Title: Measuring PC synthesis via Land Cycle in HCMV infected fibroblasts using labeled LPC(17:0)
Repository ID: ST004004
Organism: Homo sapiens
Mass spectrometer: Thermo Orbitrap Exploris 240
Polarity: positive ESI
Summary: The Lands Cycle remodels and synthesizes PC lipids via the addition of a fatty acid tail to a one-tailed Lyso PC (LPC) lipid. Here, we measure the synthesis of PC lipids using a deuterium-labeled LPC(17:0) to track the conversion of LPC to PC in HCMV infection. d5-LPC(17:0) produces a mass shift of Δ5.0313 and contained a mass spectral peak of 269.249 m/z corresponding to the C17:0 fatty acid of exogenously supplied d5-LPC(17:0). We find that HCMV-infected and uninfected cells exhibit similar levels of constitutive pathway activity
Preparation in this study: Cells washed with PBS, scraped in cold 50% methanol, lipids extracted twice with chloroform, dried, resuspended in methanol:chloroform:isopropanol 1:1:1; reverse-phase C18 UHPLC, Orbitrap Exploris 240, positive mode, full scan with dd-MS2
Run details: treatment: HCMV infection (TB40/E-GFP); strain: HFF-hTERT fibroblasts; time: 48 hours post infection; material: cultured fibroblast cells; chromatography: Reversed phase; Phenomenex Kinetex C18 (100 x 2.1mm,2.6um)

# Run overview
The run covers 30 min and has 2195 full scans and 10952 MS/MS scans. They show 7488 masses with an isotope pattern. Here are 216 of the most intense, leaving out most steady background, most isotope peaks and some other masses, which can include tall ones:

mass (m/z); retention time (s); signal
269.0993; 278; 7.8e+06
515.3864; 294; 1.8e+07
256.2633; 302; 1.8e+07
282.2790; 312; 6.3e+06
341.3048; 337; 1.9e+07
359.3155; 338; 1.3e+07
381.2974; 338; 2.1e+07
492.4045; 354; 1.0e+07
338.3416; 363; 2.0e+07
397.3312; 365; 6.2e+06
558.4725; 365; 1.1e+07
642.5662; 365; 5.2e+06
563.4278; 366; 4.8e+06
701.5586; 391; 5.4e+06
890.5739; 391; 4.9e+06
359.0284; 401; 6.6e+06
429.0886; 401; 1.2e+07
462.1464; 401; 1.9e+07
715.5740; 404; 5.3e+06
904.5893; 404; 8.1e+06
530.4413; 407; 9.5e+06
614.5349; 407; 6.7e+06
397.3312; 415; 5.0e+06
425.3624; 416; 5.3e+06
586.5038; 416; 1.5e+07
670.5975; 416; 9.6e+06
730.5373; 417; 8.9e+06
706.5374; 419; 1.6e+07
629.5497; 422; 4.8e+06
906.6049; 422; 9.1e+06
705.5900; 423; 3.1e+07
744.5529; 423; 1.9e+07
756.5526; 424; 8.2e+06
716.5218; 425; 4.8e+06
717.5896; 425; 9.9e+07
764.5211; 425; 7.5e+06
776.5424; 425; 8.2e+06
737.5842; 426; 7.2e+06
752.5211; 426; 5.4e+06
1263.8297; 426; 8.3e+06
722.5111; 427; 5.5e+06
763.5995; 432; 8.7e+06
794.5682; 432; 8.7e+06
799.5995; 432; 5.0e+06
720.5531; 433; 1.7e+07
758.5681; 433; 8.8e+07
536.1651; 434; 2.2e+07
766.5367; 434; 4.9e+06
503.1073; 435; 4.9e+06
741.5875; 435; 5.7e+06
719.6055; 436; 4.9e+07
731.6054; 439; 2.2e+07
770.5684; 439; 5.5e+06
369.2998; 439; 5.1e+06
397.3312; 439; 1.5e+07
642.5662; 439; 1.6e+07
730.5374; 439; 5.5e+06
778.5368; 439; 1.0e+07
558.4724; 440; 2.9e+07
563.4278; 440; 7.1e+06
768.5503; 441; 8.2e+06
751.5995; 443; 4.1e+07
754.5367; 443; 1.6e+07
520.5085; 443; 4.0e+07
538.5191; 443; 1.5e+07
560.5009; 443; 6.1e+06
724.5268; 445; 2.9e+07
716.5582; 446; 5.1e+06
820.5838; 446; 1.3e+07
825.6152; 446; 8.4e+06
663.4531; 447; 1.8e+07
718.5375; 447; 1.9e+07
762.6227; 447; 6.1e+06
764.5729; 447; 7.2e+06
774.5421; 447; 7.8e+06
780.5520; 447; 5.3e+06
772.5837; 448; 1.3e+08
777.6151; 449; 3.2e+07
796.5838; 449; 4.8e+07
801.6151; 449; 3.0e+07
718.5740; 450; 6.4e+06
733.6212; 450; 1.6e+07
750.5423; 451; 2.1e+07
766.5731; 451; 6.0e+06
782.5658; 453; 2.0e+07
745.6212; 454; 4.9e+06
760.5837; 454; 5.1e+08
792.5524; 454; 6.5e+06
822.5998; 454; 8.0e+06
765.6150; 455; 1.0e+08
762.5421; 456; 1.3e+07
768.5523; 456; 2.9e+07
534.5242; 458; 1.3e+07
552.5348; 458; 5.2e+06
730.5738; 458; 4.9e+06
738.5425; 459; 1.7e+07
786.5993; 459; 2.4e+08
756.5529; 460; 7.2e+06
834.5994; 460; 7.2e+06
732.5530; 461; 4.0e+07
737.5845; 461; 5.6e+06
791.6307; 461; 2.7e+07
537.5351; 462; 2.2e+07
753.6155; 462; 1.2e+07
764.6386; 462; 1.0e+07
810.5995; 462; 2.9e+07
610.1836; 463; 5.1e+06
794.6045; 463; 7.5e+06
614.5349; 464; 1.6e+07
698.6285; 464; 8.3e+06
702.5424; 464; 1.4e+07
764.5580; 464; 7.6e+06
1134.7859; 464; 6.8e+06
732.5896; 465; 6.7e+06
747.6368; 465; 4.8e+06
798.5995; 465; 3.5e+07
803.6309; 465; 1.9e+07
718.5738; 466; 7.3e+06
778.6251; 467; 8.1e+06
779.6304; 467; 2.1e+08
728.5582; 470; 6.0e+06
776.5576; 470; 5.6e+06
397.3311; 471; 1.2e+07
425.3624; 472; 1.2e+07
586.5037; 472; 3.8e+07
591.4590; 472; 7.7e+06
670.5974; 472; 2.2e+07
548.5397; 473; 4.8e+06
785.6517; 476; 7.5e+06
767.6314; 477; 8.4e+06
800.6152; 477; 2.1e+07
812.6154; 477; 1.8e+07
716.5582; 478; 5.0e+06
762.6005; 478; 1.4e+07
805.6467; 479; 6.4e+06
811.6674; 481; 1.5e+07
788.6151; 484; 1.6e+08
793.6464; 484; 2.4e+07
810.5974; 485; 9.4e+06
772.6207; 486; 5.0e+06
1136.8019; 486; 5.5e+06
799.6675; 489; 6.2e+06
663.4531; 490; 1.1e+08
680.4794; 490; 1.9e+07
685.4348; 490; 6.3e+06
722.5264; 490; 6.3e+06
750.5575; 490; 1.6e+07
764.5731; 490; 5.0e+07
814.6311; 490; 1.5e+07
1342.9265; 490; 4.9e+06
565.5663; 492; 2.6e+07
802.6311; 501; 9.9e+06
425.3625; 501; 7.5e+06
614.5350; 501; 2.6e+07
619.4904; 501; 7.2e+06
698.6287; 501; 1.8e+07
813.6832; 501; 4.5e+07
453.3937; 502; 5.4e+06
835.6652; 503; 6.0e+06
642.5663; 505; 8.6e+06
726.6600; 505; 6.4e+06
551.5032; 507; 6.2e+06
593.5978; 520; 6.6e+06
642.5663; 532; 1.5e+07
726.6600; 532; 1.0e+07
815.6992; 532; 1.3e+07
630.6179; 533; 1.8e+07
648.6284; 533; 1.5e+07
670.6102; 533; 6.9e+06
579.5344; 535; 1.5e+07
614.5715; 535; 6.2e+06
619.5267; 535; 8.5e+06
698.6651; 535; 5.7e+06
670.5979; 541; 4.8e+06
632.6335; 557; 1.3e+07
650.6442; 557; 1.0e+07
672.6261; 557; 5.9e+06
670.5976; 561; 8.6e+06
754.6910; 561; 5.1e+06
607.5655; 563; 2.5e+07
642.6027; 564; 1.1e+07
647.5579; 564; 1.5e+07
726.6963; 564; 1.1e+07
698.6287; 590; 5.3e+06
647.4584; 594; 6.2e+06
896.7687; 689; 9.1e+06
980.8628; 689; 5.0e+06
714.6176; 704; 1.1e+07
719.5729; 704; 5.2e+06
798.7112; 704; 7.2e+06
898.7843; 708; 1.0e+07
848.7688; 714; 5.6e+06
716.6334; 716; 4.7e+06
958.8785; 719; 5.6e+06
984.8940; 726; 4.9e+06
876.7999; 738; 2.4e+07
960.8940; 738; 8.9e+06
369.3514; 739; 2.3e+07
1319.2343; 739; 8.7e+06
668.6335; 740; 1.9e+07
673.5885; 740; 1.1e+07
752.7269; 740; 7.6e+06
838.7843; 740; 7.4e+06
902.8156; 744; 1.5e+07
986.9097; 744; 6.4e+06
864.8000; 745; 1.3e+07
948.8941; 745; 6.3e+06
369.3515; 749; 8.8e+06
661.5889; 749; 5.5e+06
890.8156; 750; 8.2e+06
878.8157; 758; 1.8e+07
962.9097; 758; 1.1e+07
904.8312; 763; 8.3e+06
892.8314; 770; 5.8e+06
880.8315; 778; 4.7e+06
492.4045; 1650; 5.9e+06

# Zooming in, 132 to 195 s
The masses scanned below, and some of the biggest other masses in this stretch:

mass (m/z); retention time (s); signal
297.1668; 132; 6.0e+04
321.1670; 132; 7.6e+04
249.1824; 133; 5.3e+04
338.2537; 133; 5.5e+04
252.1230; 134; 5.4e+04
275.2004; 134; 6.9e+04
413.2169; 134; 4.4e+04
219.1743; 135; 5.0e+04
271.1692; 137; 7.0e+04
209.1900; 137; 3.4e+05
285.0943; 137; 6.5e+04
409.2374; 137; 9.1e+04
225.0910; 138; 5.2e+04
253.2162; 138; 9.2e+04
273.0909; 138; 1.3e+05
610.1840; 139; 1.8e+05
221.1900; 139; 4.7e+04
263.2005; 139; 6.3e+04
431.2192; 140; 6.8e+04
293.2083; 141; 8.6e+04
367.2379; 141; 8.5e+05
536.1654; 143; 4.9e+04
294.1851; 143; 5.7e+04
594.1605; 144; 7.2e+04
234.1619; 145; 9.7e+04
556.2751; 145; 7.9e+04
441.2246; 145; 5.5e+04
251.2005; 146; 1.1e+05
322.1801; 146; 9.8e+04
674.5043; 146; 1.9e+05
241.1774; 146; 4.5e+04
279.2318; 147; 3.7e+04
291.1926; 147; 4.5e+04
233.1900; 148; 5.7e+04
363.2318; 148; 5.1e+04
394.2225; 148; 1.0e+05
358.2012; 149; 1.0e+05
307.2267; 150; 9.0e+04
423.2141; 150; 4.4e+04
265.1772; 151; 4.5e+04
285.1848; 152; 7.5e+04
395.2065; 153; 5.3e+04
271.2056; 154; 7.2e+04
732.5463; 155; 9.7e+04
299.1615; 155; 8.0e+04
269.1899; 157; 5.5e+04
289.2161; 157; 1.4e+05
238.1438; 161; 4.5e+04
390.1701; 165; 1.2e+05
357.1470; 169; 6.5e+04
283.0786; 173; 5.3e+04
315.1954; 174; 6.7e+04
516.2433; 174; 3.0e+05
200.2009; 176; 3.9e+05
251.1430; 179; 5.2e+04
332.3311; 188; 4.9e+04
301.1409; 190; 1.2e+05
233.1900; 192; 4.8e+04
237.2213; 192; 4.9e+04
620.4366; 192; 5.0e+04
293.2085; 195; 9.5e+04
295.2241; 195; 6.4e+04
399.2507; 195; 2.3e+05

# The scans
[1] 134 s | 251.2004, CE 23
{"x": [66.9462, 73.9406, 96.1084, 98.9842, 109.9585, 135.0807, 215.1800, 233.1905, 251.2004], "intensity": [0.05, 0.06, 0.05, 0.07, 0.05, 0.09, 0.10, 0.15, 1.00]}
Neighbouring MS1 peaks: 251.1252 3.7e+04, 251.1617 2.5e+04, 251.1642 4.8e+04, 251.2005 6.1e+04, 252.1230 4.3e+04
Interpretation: The ion is C16H27O2+. (p = 0.96).
Ranked candidates for C16H26O2 [M+H]+: CC12CCC3C(C)(C)C(=O)CCC3(C)C1CCO2 0.11; CC1(C)C(=O)CCC2C1CCC1(C)C(O)CCC21 0.05; 1,4-dicyclohexylbut-2-yne-1,4-diol, OC(C#CC(O)C1CCCCC1)C1CCCCC1 0.03; none of these 0.81
Annotated peaks: 251.2004 C16H27O2+ precursor; 233.1905 C16H25O+; 215.1800 C16H23+; 135.0807 C9H11O+

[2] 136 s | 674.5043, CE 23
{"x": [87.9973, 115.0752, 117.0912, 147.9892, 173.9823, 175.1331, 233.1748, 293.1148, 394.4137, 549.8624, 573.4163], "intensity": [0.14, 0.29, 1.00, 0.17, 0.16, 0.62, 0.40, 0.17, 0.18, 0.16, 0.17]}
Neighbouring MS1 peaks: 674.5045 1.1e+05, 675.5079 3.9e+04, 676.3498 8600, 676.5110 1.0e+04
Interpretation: [M+NH4]+ of C33H68O12; best candidate, uncertain: PPG (11), CC(O)COC(C)COC(C)COC(C)COC(C)COC(C)COC(C)COC(C)COC(C)COC(C)COC(C)CO. (p = 0.67).
Ranked candidates for C33H68O12 [M+NH4]+: PPG (11), CC(O)COC(C)COC(C)COC(C)COC(C)COC(C)COC(C)COC(C)COC(C)COC(C)COC(C)CO 0.67; none of these 0.33
Annotated peaks: 233.1748 C12H25O4+; 175.1331 C9H19O3+; 117.0912 C6H13O2+; 115.0752 C6H11O2+

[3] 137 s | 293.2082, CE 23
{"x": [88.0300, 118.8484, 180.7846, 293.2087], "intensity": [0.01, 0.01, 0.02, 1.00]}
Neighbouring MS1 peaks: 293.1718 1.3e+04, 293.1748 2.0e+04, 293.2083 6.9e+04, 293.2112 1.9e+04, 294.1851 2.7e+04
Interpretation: The ion is C16H30NaO3+. Another ion of the same compound would help confirm this.

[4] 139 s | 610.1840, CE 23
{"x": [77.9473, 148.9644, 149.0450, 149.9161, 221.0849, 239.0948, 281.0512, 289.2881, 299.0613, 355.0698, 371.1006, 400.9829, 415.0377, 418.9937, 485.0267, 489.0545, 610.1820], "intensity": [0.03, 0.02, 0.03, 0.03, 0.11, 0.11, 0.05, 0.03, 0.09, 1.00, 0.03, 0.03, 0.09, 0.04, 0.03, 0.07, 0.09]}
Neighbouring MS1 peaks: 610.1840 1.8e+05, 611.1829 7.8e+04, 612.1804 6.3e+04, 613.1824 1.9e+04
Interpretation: Reads as siloxane background ion. (p = 0.95)

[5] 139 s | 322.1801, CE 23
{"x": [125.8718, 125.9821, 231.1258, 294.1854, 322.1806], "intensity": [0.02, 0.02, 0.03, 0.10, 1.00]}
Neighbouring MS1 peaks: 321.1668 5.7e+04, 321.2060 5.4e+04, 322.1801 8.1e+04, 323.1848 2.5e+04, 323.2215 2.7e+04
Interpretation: The ion is C21H24NO2+. (p = 0.97).
Ranked candidates for C21H23NO2 [M+H]+: CC(C)C1OC(=O)C(C)(Cc2ccccc2)N=C1c1ccccc1 0.10; none of these 0.90
Annotated peaks: 322.1806 C21H24NO2+ precursor; 294.1854 C20H24NO+; 231.1258 C14H17NO2+•

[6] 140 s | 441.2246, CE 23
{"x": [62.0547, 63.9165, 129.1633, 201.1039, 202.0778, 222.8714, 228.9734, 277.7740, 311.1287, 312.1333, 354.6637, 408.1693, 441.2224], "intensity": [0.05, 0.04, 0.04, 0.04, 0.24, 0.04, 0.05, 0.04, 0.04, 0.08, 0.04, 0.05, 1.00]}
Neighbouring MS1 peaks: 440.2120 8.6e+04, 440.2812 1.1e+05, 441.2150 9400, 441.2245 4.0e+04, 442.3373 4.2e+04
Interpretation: Ion formula probably C24H34NaO6+. This scan alone may not settle the call. (p = 0.71) The spectrum may be mixed.
Ranked candidates for C24H34O6 [M+Na]+: COCC(Cc1ccc(OC)c(OC)c1)C(COC)Cc1ccc(OC)c(OC)c1 0.21; none of these 0.79
Annotated peaks: 441.2224 C24H34NaO6+ precursor; 312.1333 C17H21NaO4+•; 202.0778 C16H10+•; 129.1633 C9H21+

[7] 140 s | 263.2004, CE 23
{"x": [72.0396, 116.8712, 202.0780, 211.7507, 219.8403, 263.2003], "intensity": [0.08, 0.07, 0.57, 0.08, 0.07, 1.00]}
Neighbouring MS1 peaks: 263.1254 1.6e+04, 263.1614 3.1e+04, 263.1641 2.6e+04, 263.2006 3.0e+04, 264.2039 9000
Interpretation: Ion formula probably C17H27O2+. The spectrum may be mixed.

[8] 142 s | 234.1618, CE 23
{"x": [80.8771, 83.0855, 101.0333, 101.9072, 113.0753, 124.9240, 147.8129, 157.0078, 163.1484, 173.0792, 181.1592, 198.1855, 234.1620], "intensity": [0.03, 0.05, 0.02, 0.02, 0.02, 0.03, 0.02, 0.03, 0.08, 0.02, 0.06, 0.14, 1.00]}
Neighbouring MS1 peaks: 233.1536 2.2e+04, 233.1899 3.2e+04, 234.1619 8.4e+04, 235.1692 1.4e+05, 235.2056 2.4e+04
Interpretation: Ion formula probably C12H25ClNO+. This scan alone may not settle the call.

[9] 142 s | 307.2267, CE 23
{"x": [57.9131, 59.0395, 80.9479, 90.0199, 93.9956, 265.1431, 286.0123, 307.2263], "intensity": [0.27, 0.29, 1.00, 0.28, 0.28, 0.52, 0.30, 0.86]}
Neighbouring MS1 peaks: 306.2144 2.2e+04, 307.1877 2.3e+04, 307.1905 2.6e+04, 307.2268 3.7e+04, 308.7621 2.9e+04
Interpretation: Ion formula probably C19H31O3+. Another ion of the same compound would help confirm this. The spectrum may be mixed.

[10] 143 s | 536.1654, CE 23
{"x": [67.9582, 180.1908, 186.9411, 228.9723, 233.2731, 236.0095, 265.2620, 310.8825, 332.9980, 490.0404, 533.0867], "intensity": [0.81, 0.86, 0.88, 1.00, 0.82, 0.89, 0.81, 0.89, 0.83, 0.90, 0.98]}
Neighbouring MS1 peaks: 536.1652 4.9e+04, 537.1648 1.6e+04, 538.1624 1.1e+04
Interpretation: Reads as siloxane background ion. This scan alone may not settle the call. (p = 0.93)

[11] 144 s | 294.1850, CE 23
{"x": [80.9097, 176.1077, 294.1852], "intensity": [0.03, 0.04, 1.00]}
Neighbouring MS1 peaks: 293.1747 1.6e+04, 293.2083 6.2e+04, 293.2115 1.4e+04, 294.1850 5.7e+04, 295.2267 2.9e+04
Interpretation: Appears at about the same time as scan 5, which has this ion among its fragments, so it may be a piece broken off in the ion source. From this scan alone: Ion formula probably C20H24NO+. This scan alone may not settle the call. (p = 0.88).
Ranked candidates for C20H23NO [M+H]+: E-10-Hydroxyamitriptyline, CN(C)CCC=C1c2ccccc2CC(O)c2ccccc21 0.14; Quifenadine, OC(c1ccccc1)(c1ccccc1)C1CN2CCC1CC2 0.03; none of these 0.83
Annotated peaks: 294.1852 C20H24NO+ precursor; 176.1077 C11H14NO+

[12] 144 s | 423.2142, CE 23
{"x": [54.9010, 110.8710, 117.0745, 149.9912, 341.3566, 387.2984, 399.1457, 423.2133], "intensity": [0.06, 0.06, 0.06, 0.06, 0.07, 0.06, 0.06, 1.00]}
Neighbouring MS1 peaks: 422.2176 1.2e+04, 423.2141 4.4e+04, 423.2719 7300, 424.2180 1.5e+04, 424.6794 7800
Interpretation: Ion formula probably C24H32NaO5+. Another ion of the same compound would help confirm this.

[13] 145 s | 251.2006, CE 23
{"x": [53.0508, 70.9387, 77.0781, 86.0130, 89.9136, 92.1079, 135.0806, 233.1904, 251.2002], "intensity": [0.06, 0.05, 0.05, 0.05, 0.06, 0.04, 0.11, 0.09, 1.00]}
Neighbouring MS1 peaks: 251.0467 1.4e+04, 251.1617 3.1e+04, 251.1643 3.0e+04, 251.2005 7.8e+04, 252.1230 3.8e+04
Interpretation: Ion formula probably C16H27O2+. The spectrum may be mixed.

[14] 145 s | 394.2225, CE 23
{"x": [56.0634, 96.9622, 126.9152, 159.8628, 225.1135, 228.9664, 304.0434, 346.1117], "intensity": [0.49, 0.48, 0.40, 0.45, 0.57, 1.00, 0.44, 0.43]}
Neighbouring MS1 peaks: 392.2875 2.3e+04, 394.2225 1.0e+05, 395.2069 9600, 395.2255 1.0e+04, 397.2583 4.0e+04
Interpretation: Ion formula probably C21H32NO6+. Another ion of the same compound would help confirm this. Some main peaks are unassigned, so the spectrum may be mixed.

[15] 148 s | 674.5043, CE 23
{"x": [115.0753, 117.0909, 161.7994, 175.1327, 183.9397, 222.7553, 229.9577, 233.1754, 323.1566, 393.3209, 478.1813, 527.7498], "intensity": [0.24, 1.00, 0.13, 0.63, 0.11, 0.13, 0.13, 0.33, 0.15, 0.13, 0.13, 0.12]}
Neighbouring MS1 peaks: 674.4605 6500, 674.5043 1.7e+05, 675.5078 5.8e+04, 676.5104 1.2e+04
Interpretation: [M+NH4]+ of C33H68O12; best candidate, uncertain: PPG (11), CC(O)COC(C)COC(C)COC(C)COC(C)COC(C)COC(C)COC(C)COC(C)COC(C)COC(C)CO. (p = 0.67).
Ranked candidates for C33H68O12 [M+NH4]+: PPG (11), CC(O)COC(C)COC(C)COC(C)COC(C)COC(C)COC(C)COC(C)COC(C)COC(C)COC(C)CO 0.67; none of these 0.33
Annotated peaks: 393.3209 C21H45O6+; 233.1754 C12H25O4+; 175.1327 C9H19O3+; 117.0909 C6H13O2+; 115.0753 C6H11O2+

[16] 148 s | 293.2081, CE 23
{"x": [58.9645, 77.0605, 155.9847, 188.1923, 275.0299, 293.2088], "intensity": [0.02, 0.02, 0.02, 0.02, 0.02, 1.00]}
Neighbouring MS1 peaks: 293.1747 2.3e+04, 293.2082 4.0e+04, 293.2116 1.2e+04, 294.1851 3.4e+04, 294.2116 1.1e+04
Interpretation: The ion is C16H30NaO3+. Another ion of the same compound would help confirm this.

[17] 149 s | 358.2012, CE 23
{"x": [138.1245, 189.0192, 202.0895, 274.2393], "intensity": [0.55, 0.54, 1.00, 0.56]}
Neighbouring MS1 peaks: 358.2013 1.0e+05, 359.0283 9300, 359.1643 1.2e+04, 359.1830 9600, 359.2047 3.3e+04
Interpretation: Ion formula probably C21H28NO4+.

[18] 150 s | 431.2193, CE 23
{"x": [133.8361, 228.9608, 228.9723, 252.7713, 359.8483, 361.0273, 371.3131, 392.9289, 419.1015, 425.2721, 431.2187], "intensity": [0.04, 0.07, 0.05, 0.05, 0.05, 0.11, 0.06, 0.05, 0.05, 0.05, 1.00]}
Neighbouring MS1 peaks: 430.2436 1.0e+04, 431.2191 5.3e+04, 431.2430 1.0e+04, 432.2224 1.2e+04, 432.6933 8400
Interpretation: Ion formula probably C26H32NaO4+. Another ion of the same compound would help confirm this.

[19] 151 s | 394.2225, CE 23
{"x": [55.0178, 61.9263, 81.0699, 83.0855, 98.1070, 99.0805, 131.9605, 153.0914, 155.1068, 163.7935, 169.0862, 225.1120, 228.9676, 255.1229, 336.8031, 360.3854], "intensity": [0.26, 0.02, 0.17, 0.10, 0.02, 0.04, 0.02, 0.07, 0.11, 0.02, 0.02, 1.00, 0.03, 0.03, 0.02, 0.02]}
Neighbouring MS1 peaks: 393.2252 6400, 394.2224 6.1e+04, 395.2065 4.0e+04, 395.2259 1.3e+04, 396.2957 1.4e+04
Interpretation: Ion formula probably C21H32NO6+. (p = 0.68).
Annotated peaks: 225.1120 C12H17O4+; 155.1068 C9H15O2+; 153.0914 C9H13O2+; 83.0855 C6H11+; 81.0699 C6H9+; 55.0178 C3H3O+

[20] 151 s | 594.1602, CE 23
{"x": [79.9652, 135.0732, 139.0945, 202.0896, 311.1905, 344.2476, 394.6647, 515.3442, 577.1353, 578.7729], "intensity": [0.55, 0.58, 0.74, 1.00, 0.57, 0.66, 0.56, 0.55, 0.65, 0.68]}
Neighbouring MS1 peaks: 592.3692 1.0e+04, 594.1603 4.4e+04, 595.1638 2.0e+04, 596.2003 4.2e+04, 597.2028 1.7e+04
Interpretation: Ion formula probably C30H28NO12+. This scan alone may not settle the call. Some main peaks are unassigned, so the spectrum may be mixed.

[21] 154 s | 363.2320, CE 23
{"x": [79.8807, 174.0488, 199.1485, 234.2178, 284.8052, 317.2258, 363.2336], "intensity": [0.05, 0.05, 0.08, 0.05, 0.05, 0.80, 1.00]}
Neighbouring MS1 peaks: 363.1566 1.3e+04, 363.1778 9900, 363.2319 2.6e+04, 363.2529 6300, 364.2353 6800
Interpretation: Ion formula probably C25H31O2+. This scan alone may not settle the call. (p = 0.72) The spectrum may be mixed.
Annotated peaks: 363.2336 C25H31O2+ precursor; 317.2258 C24H29+; 199.1485 C15H19+

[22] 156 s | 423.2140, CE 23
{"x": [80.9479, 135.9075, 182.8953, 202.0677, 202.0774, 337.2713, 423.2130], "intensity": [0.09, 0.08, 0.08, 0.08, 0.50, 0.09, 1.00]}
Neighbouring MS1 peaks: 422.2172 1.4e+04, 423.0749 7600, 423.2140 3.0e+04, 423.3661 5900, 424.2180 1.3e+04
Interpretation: Ion formula probably C24H32NaO5+. Another ion of the same compound would help confirm this. (p = 0.65).
Annotated peaks: 423.2130 C24H32NaO5+ precursor; 202.0774 C16H10+•

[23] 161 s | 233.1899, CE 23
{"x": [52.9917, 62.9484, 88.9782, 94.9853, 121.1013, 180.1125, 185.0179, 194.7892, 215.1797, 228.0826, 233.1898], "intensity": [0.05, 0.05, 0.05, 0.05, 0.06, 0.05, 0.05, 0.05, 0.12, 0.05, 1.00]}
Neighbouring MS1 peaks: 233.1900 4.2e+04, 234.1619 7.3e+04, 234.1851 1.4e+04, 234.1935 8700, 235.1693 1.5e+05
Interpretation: Ion formula probably C16H25O+.

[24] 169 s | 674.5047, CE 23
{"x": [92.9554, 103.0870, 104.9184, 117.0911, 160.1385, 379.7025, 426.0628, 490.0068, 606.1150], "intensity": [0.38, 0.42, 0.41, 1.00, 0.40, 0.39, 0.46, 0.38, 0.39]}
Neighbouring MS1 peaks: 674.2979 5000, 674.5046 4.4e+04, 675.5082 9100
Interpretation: Ion formula probably C33H72NO12+. This scan alone may not settle the call. Some main peaks are unassigned, so the spectrum may be mixed.

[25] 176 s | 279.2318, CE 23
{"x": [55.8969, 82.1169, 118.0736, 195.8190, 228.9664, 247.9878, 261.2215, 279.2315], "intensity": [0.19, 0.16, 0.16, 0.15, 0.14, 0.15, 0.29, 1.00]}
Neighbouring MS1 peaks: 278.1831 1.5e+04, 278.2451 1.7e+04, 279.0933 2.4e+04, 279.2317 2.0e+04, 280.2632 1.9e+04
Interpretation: Ion formula probably C18H31O2+. The spectrum may be mixed.

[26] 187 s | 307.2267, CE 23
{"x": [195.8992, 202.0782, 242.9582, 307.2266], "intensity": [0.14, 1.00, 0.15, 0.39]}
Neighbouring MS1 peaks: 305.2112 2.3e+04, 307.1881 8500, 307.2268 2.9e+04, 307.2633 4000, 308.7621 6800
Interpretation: Ion formula probably C19H31O3+. Some main peaks are unassigned, so the spectrum may be mixed.

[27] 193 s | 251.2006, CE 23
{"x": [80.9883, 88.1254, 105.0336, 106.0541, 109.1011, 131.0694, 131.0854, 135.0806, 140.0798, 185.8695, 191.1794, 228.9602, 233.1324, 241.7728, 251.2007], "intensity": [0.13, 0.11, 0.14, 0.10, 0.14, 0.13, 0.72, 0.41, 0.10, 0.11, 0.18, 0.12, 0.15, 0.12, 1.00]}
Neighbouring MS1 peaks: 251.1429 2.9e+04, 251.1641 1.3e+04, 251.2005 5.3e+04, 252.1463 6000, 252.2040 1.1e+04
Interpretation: Ion formula probably C16H27O2+. (p = 0.79).
Ranked candidates for C16H26O2 [M+H]+: Sclareolide, CC1(C)CCCC2(C)C1CCC1(C)OC(=O)CC12 0.21; alpha-isomethylionyl acetate, CC(=O)OC(C)C(C)=CC1C(C)=CCCC1(C)C 0.06; C=C1C2C(OC)OCC3C2C(C(C)C)CCC13C 0.03; none of these 0.70
Annotated peaks: 251.2007 C16H27O2+ precursor; 191.1794 C14H23+; 135.0806 C9H11O+; 131.0854 C10H11+; 109.1011 C8H13+; 105.0336 C7H5O+

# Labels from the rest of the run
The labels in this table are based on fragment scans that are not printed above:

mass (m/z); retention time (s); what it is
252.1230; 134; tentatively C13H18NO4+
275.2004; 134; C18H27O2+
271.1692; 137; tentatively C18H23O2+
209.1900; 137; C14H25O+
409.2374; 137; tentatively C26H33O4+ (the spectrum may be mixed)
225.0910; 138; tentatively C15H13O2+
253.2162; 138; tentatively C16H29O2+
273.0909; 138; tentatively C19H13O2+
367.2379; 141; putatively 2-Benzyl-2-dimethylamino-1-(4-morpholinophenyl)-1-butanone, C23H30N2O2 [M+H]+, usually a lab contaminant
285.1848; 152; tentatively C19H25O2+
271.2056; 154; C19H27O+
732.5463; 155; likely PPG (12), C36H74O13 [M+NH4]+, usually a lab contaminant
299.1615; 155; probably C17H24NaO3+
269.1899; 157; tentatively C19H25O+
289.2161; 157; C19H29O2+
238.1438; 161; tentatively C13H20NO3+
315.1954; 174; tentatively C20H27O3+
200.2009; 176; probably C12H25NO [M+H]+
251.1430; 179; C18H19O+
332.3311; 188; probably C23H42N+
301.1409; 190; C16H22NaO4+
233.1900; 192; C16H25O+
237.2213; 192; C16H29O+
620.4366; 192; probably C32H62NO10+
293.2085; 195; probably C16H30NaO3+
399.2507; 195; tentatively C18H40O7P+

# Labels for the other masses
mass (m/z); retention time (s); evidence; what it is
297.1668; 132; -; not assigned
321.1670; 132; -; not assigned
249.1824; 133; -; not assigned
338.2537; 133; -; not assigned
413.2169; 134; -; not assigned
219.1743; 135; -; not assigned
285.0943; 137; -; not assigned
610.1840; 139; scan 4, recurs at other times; probably a siloxane background ion (perhaps background, or a peak's tail)
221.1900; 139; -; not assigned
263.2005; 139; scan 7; tentatively C17H27O2+ (the spectrum may be mixed)
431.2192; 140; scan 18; tentatively C26H32NaO4+
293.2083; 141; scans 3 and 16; probably C16H30NaO3+
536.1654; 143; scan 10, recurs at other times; probably a siloxane background ion (perhaps background, or a peak's tail)
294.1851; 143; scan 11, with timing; C20H24NO+, probably an in-source fragment of the molecule that gives 322.1801 (C21H24NO2+)
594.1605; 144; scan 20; tentatively C30H28NO12+ (the spectrum may be mixed)
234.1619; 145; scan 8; tentatively C12H25ClNO+
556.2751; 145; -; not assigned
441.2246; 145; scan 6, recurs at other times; tentatively C24H34NaO6+ (the spectrum may be mixed) (perhaps background, or a peak's tail)
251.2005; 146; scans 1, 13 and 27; C16H27O2+
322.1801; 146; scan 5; C21H24NO2+
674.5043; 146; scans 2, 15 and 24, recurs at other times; tentatively PPG (11), C33H68O12 [M+NH4]+, usually a lab contaminant (perhaps background, or a peak's tail)
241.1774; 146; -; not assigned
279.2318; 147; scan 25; tentatively C18H31O2+ (the spectrum may be mixed)
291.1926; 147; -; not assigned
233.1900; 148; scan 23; tentatively C16H25O+
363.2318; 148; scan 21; tentatively C25H31O2+ (the spectrum may be mixed)
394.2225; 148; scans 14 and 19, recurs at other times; tentatively C21H32NO6+ (the spectrum may be mixed) (perhaps background, or a peak's tail)
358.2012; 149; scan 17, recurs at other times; tentatively C21H28NO4+ (perhaps background, or a peak's tail)
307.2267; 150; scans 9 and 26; tentatively C19H31O3+ (the spectrum may be mixed)
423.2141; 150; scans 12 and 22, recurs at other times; tentatively C24H32NaO5+ (perhaps background, or a peak's tail)
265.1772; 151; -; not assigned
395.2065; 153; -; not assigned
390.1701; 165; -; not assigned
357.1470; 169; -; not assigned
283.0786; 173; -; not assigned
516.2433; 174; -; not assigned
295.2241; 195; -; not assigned